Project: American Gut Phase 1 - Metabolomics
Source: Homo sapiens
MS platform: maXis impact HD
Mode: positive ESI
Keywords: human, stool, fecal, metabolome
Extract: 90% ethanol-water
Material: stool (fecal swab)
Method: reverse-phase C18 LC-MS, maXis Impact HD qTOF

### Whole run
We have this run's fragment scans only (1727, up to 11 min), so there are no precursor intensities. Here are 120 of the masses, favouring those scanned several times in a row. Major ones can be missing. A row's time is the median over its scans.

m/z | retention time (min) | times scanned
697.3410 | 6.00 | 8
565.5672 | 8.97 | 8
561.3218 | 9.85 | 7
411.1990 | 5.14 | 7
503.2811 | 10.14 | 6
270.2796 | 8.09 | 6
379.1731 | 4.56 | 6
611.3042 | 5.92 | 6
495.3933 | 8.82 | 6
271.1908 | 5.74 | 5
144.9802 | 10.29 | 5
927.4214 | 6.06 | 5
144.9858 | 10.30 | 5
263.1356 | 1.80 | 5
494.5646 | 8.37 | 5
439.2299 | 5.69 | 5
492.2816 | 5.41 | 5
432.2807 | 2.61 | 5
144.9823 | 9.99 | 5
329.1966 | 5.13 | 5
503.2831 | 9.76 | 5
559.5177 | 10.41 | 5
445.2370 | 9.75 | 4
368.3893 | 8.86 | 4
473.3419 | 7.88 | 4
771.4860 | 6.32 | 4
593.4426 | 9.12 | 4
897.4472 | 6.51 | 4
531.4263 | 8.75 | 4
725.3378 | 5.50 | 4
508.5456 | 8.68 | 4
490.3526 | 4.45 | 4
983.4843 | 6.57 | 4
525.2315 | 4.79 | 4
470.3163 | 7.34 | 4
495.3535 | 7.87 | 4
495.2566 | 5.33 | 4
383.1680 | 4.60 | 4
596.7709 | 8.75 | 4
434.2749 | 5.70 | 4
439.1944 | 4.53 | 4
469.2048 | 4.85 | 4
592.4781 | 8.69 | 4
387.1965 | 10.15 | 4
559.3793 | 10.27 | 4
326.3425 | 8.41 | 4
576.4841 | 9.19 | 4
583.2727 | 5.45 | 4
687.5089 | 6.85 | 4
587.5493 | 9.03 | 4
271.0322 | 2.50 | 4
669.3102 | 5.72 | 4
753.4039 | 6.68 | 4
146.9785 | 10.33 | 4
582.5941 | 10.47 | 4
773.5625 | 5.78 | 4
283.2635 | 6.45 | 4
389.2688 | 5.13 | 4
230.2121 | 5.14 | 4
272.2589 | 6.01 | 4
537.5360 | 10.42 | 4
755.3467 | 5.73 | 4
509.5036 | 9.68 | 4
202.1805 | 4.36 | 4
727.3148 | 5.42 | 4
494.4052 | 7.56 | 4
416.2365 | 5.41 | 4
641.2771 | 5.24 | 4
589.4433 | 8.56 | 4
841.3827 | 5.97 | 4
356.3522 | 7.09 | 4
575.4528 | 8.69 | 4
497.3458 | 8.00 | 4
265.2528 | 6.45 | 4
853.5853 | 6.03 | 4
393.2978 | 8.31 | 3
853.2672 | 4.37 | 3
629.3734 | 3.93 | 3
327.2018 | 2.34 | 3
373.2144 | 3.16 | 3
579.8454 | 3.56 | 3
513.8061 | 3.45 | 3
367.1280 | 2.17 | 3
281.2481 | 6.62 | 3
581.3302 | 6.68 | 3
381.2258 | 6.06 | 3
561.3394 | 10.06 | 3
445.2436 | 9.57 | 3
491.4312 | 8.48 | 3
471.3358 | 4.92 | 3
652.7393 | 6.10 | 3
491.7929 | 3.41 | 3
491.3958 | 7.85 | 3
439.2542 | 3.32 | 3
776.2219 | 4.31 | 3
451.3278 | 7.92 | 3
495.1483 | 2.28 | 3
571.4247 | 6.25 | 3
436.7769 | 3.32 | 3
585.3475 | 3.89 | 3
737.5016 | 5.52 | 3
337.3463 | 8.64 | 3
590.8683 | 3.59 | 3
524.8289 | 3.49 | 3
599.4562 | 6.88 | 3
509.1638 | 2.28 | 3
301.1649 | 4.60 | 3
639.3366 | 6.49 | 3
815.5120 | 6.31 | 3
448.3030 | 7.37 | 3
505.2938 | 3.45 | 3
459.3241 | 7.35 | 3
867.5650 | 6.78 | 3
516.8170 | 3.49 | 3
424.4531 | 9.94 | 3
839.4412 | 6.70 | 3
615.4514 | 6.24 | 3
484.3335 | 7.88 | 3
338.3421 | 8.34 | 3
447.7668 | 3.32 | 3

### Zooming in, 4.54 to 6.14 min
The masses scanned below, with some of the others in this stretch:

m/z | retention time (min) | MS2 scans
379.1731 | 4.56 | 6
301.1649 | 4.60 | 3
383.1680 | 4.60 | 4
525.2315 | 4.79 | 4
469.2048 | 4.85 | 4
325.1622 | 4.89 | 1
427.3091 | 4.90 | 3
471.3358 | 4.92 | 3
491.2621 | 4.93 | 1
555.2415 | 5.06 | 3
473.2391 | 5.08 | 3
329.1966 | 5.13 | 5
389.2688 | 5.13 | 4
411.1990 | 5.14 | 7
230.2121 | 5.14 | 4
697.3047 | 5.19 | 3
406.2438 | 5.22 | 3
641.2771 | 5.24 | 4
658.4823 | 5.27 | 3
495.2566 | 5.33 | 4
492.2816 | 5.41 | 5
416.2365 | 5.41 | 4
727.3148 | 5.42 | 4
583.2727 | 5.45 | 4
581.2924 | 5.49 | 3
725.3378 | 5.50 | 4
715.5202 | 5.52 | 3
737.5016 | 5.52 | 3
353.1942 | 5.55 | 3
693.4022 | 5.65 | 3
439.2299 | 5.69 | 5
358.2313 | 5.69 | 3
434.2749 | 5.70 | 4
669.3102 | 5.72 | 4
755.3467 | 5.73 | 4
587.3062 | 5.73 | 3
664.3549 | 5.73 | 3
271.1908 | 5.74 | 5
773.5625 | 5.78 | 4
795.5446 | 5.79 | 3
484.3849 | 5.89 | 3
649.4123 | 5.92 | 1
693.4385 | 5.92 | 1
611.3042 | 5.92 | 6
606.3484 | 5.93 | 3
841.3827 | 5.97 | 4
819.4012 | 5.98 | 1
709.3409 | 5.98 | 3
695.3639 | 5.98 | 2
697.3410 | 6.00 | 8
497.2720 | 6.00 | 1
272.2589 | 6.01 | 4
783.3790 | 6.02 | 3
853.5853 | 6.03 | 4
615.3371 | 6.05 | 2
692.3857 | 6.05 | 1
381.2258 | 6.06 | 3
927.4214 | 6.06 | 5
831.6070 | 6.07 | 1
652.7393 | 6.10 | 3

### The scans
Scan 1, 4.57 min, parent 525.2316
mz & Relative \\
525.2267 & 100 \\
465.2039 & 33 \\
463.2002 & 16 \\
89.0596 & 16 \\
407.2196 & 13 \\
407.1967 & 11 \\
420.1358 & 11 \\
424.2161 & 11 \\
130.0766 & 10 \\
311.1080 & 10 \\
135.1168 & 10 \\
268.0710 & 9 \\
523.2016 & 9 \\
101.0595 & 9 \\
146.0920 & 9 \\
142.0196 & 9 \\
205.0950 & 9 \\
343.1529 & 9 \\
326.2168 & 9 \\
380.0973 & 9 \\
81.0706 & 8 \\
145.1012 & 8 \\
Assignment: Best ion formula, uncertain: C24H38NaO11+. This scan alone may not settle the call.

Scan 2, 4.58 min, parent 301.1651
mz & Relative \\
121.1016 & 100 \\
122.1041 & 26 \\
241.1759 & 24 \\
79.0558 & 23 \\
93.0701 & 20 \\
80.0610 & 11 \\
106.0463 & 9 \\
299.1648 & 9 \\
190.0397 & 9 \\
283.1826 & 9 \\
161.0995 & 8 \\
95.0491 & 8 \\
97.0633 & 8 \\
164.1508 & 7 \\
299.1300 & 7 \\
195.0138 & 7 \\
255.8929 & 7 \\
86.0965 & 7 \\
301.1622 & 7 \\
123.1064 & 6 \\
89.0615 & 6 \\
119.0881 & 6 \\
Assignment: Best ion formula, uncertain: C15H25O6+.
Peak assignments:
93.0701: C7H9+
95.0491: C6H7O+
121.1016: C9H13+
301.1622: C15H25O6+ (precursor)

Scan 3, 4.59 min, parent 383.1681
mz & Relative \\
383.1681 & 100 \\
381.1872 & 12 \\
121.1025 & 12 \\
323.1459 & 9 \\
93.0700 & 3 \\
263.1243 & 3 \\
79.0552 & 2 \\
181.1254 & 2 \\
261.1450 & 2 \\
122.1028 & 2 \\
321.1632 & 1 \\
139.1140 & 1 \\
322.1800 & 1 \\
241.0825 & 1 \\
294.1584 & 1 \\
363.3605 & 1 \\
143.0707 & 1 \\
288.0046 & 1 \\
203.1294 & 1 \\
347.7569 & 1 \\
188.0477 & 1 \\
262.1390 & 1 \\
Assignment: Best ion formula, uncertain: C17H28NaO8+. This scan alone may not settle the call.

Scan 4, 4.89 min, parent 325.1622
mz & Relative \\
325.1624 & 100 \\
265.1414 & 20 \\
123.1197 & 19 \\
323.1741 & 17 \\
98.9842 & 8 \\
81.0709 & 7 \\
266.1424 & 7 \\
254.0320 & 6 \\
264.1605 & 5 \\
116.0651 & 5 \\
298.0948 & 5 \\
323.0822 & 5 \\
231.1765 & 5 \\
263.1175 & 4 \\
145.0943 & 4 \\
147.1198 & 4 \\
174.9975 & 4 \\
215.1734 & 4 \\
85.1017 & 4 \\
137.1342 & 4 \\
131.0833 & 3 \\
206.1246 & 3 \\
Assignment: Best ion formula, uncertain: C15H26NaO6+.

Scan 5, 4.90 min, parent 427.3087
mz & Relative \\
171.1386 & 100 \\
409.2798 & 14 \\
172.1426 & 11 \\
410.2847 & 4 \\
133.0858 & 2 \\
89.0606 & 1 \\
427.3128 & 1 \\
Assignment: By mass alone: 171.1386 C10H19O2+. Formula candidates: C22H43N4O2S+, score 0.18. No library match.

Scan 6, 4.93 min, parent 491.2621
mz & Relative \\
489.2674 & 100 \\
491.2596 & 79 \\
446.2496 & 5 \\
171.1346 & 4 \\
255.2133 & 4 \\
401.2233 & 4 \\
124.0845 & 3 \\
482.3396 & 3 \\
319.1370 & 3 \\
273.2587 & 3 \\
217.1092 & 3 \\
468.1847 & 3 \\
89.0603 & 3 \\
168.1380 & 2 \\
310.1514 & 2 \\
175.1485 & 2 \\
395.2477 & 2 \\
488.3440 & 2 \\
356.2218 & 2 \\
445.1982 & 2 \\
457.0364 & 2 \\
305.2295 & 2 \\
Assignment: Best ion formula, uncertain: C25H40NaO8+. This scan alone may not settle the call.

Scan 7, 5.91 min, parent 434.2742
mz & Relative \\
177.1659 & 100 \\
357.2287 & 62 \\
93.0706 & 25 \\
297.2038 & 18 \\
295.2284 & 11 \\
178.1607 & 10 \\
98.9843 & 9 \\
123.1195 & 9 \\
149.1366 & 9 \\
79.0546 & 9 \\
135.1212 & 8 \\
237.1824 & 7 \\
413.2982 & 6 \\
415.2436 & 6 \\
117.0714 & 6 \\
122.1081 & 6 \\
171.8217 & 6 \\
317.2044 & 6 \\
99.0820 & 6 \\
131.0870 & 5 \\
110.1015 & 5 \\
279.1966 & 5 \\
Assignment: Ion C21H40NO8+, likely [M+NH4]+ of C21H36O8; structure open.

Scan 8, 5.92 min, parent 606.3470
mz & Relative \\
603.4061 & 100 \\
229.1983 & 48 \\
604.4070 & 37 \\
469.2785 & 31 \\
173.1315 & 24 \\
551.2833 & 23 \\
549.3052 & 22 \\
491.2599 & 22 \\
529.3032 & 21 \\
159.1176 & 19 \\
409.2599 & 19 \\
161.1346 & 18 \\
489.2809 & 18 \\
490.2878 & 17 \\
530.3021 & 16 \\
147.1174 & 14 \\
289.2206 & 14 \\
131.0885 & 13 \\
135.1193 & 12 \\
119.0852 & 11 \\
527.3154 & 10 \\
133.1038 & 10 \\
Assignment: Best ion formula, uncertain: C29H52NO12+. This scan alone may not settle the call.

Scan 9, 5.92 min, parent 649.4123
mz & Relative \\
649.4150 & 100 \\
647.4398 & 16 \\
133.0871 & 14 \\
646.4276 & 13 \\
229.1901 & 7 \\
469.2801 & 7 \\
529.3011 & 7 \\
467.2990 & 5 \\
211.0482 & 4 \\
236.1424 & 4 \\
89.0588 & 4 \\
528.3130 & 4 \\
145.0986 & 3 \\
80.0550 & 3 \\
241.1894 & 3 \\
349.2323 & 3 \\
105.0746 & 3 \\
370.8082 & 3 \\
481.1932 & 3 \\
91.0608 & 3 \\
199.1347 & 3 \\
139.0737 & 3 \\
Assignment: The ion is C31H62NaO12+. Another ion of the same compound would help confirm this.

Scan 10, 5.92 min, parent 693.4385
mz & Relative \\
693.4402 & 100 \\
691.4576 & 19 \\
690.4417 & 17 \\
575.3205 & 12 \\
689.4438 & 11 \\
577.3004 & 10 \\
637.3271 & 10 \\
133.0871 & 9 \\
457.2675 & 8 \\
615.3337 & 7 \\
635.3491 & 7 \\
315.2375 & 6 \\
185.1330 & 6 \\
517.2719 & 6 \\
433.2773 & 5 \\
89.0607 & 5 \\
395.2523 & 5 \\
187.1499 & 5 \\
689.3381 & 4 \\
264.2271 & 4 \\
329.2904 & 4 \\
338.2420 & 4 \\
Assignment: No formula scored well. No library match.

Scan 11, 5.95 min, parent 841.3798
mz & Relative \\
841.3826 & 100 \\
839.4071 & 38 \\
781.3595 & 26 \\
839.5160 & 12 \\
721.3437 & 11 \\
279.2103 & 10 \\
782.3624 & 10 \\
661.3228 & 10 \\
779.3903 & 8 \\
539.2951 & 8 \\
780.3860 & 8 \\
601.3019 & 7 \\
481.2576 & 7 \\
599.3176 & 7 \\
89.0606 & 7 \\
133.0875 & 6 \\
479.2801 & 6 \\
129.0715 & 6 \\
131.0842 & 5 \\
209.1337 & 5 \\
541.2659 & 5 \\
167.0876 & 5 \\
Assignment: Precursor loses C2H4O2 to 781.3595. No formula scored well. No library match.

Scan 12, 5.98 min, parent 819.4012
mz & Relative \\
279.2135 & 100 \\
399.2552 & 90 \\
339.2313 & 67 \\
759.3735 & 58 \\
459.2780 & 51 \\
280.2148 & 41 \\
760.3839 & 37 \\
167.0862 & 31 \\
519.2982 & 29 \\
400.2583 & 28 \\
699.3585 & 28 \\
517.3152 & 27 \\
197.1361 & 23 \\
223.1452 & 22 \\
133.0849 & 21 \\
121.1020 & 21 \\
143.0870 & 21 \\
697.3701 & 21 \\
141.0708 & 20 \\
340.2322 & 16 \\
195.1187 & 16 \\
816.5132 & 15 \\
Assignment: Best ion formula, uncertain: C39H63O18+. This scan alone may not settle the call.

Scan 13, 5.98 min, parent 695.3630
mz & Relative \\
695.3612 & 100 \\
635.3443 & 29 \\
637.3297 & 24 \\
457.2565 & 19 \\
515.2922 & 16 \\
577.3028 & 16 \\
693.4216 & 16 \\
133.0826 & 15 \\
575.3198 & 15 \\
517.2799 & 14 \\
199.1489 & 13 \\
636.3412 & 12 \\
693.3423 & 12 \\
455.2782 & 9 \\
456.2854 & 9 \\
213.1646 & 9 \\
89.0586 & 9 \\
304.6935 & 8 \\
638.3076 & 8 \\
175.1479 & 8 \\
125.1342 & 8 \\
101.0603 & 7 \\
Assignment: Best ion formula, uncertain: C36H55O13+. This scan alone may not settle the call.

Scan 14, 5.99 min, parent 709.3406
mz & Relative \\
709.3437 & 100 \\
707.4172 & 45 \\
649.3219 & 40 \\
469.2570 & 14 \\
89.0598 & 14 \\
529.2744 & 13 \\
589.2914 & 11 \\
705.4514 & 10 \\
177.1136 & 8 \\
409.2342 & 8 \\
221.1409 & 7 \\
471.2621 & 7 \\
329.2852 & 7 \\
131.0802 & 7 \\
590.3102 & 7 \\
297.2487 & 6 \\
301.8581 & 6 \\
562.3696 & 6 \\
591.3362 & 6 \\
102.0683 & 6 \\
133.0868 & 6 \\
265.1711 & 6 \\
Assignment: Best ion formula, uncertain: C34H54NaO14+. This scan alone may not settle the call.

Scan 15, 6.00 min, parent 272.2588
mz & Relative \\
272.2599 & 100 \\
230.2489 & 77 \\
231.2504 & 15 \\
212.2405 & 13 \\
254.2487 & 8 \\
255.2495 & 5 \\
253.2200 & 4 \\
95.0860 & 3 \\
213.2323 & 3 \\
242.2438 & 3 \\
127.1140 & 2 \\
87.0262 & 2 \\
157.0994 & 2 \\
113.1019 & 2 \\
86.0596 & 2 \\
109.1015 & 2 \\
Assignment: The ion is C16H34NO2+. This scan alone may not settle the call.

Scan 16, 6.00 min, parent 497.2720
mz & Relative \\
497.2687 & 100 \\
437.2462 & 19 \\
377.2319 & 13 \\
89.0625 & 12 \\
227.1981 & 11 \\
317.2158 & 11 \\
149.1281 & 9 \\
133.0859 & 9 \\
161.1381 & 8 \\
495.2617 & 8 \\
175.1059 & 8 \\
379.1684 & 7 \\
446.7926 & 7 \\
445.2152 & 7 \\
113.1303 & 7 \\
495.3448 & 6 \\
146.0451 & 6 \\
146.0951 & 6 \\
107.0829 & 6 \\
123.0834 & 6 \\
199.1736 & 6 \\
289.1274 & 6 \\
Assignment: By mass alone: 149.1281 C6H17N2O2+. No formula scored well. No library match.

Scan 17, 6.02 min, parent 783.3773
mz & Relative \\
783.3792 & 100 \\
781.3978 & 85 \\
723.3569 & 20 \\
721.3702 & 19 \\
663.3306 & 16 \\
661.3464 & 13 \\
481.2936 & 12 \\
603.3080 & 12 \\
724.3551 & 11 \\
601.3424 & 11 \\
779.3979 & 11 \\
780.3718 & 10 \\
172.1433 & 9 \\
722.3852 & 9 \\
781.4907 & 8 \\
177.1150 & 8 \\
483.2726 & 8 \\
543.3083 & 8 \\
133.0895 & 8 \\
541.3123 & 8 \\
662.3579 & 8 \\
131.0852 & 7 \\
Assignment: Precursor loses C2H4O2 to 723.3569. By mass alone: 172.1433 C8H18N3O+, 131.0852 C10H11+. No formula scored well. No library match.

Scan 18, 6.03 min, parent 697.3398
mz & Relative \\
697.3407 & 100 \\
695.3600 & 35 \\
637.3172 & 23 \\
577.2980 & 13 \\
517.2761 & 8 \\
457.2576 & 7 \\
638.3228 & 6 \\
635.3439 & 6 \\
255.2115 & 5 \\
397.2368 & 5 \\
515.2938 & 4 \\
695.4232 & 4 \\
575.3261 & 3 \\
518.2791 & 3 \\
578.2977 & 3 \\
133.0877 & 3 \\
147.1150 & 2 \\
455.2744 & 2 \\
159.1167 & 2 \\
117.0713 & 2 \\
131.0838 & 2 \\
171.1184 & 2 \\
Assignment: Best ion formula, uncertain: C33H54NaO14+. This scan alone may not settle the call.
Peak assignments:
159.1167: C12H15+
255.2115: C19H27+
455.2744: C26H40NaO5+
457.2576: C25H38NaO6+
515.2938: C28H44NaO7+
517.2761: C27H42NaO8+
575.3261: C25H51O14+
637.3172: C31H50NaO12+ loss of C2H4O2
697.3407: C33H54NaO14+ (precursor)

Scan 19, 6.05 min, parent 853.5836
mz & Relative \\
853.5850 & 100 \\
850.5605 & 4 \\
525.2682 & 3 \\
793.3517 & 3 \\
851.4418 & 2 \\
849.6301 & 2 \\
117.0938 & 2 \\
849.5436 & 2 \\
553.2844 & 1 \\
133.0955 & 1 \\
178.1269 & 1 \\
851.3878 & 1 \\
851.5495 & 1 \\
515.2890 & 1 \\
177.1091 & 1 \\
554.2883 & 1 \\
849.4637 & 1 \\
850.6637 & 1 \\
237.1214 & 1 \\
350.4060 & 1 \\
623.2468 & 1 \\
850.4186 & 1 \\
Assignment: Best ion formula, uncertain: C42H86NaO15+. Another ion of the same compound would help confirm this.

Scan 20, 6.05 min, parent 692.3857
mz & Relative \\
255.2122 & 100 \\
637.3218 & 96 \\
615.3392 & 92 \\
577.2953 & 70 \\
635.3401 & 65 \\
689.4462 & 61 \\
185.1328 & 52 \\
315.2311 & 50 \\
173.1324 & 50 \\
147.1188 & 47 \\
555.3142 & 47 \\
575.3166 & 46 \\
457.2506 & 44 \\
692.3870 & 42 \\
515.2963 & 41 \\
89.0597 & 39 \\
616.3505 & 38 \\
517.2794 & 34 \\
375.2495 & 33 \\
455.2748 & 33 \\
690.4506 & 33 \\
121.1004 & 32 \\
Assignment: Best ion formula, uncertain: C33H58NO14+. This scan alone may not settle the call.

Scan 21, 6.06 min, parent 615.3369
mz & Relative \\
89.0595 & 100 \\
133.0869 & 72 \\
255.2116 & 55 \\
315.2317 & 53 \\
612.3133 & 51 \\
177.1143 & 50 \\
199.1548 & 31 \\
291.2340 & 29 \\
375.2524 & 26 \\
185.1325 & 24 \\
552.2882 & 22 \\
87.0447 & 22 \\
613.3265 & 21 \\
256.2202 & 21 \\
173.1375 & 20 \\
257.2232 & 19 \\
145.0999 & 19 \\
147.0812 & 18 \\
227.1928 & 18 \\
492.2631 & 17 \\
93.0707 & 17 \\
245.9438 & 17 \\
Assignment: By mass alone: 89.0595 C4H9O2+, 87.0447 C4H7O2+. Possible markers: 89.0595 (polyethylene glycol unit). No formula scored well. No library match.

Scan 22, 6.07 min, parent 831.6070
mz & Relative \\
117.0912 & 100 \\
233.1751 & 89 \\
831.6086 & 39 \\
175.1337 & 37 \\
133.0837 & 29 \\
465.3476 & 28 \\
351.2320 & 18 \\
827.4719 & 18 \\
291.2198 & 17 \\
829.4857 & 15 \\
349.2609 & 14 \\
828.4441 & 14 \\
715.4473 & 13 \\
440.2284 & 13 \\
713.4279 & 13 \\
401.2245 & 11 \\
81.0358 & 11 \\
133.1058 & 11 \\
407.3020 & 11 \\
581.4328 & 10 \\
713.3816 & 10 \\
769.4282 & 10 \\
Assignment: The ion is C42H87O15+. This scan alone may not settle the call.

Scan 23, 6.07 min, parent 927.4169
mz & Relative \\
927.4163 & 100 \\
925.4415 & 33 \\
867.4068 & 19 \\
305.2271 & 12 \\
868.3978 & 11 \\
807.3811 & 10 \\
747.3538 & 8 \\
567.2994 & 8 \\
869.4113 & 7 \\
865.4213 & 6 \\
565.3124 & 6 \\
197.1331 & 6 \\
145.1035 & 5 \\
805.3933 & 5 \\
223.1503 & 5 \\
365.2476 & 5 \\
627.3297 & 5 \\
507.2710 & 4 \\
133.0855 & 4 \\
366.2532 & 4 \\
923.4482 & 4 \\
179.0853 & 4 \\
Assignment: Best ion formula, uncertain: C43H68NaO20+. This scan alone may not settle the call.
Peak assignments:
179.0853: C14H11+
197.1331: C15H17+
305.2271: C23H29+
365.2476: C25H33O2+
565.3124: C32H46NaO7+
747.3538: C37H56NaO14+
805.3933: C40H62NaO15+
807.3811: C41H59O16+
865.4213: C42H66NaO17+ loss of CH2O3
927.4163: C43H68NaO20+ (precursor)

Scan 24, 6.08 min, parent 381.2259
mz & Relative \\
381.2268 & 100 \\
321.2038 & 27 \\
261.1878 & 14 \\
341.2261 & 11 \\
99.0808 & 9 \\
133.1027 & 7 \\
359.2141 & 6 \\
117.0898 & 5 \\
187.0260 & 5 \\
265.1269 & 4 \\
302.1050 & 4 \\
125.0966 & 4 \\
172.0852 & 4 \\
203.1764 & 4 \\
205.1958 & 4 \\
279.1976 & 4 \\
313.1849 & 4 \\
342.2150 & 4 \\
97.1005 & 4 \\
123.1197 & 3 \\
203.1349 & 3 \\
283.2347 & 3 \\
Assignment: Best ion formula, uncertain: C19H34NaO6+. This scan alone may not settle the call.

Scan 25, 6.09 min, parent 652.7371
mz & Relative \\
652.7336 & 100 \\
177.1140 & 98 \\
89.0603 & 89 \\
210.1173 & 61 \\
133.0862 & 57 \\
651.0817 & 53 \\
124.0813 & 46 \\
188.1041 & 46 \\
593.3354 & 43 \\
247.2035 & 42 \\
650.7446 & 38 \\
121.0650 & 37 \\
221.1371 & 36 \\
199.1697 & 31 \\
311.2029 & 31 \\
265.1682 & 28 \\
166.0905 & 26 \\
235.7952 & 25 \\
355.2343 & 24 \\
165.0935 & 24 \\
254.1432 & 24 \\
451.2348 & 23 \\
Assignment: By mass alone: 121.0650 C8H9O+, 89.0603 C4H9O2+. Possible markers: 89.0603 (polyethylene glycol unit). No formula scored well. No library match.

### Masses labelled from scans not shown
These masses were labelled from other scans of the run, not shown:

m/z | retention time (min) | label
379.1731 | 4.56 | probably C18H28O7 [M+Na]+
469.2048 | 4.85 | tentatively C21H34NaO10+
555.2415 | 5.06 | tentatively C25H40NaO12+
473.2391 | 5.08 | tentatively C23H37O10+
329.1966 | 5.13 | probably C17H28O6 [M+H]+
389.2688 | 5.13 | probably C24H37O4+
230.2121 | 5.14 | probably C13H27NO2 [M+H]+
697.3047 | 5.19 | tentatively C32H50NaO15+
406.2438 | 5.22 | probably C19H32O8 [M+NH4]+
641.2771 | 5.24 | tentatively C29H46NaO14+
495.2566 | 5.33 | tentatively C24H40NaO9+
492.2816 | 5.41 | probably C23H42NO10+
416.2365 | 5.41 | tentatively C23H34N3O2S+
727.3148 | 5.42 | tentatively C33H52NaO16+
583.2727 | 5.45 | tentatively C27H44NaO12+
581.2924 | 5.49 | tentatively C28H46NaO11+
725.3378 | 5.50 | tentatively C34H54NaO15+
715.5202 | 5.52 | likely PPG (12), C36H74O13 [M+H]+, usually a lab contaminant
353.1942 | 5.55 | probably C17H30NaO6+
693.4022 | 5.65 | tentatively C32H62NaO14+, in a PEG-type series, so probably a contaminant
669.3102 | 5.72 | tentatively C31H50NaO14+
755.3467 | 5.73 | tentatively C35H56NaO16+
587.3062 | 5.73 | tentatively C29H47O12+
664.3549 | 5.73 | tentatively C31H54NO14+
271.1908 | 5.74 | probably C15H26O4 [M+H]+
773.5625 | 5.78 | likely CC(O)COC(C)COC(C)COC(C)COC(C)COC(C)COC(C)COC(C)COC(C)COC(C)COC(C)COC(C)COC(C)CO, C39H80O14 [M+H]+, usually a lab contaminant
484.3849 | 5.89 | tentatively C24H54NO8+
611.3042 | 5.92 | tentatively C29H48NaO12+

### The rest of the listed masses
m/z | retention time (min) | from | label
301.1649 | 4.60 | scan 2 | tentatively C15H25O6+
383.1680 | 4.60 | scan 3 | tentatively C17H28NaO8+
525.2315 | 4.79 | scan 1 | tentatively C24H38NaO11+
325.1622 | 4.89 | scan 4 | tentatively C15H26NaO6+
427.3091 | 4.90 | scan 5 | unknown
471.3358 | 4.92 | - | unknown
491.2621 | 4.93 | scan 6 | tentatively C25H40NaO8+
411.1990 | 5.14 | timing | probably [M+Na]+ of the molecule that gives 406.2438 (C19H32O8)
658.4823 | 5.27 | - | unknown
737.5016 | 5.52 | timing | probably [M+Na]+ of the molecule that gives 715.5202 (likely PPG (12)), usually a lab contaminant
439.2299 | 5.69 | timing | probably [M+Na]+ of the molecule that gives 434.2749 (C21H36O8)
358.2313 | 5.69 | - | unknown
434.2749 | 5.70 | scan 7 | probably C21H36O8 [M+NH4]+
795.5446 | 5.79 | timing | probably [M+Na]+ of the molecule that gives 773.5625 (C39H80O14), usually a lab contaminant
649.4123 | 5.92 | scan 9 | probably C31H62NaO12+
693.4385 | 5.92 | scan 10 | unknown
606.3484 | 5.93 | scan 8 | tentatively C29H52NO12+
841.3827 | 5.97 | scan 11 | unknown
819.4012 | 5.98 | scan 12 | tentatively C39H63O18+
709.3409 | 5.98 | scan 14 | tentatively C34H54NaO14+
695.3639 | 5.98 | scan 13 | tentatively C36H55O13+
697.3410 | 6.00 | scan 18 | tentatively C33H54NaO14+
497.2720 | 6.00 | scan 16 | unknown
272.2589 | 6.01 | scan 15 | probably C16H34NO2+
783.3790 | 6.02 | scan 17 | unknown
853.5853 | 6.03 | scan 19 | tentatively C42H86NaO15+
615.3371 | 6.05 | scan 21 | unknown
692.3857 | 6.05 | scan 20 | tentatively C33H58NO14+
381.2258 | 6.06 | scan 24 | tentatively C19H34NaO6+
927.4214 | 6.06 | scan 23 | tentatively C43H68NaO20+
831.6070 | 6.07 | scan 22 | probably C42H87O15+
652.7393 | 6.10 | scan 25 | unknown

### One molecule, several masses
- At 5.22 min, 2 masses probably come from one molecule, C19H32O8: 406.2438 [M+NH4]+ and 411.1990 [M+Na]+.
- At 5.52 min, 2 masses probably come from one molecule, likely PPG (12) (C36H74O13), usually a lab contaminant: 715.5202 [M+H]+ and 737.5016 [M+Na]+.
- At 5.70 min, 2 masses probably come from one molecule, C21H36O8: 434.2749 [M+NH4]+ and 439.2299 [M+Na]+.
- At 5.78 min, 2 masses probably come from one molecule, likely CC(O)COC(C)COC(C)COC(C)COC(C)COC(C)COC(C)COC(C)COC(C)COC(C)COC(C)COC(C)COC(C)CO (C39H80O14), usually a lab contaminant: 773.5625 [M+H]+ and 795.5446 [M+Na]+.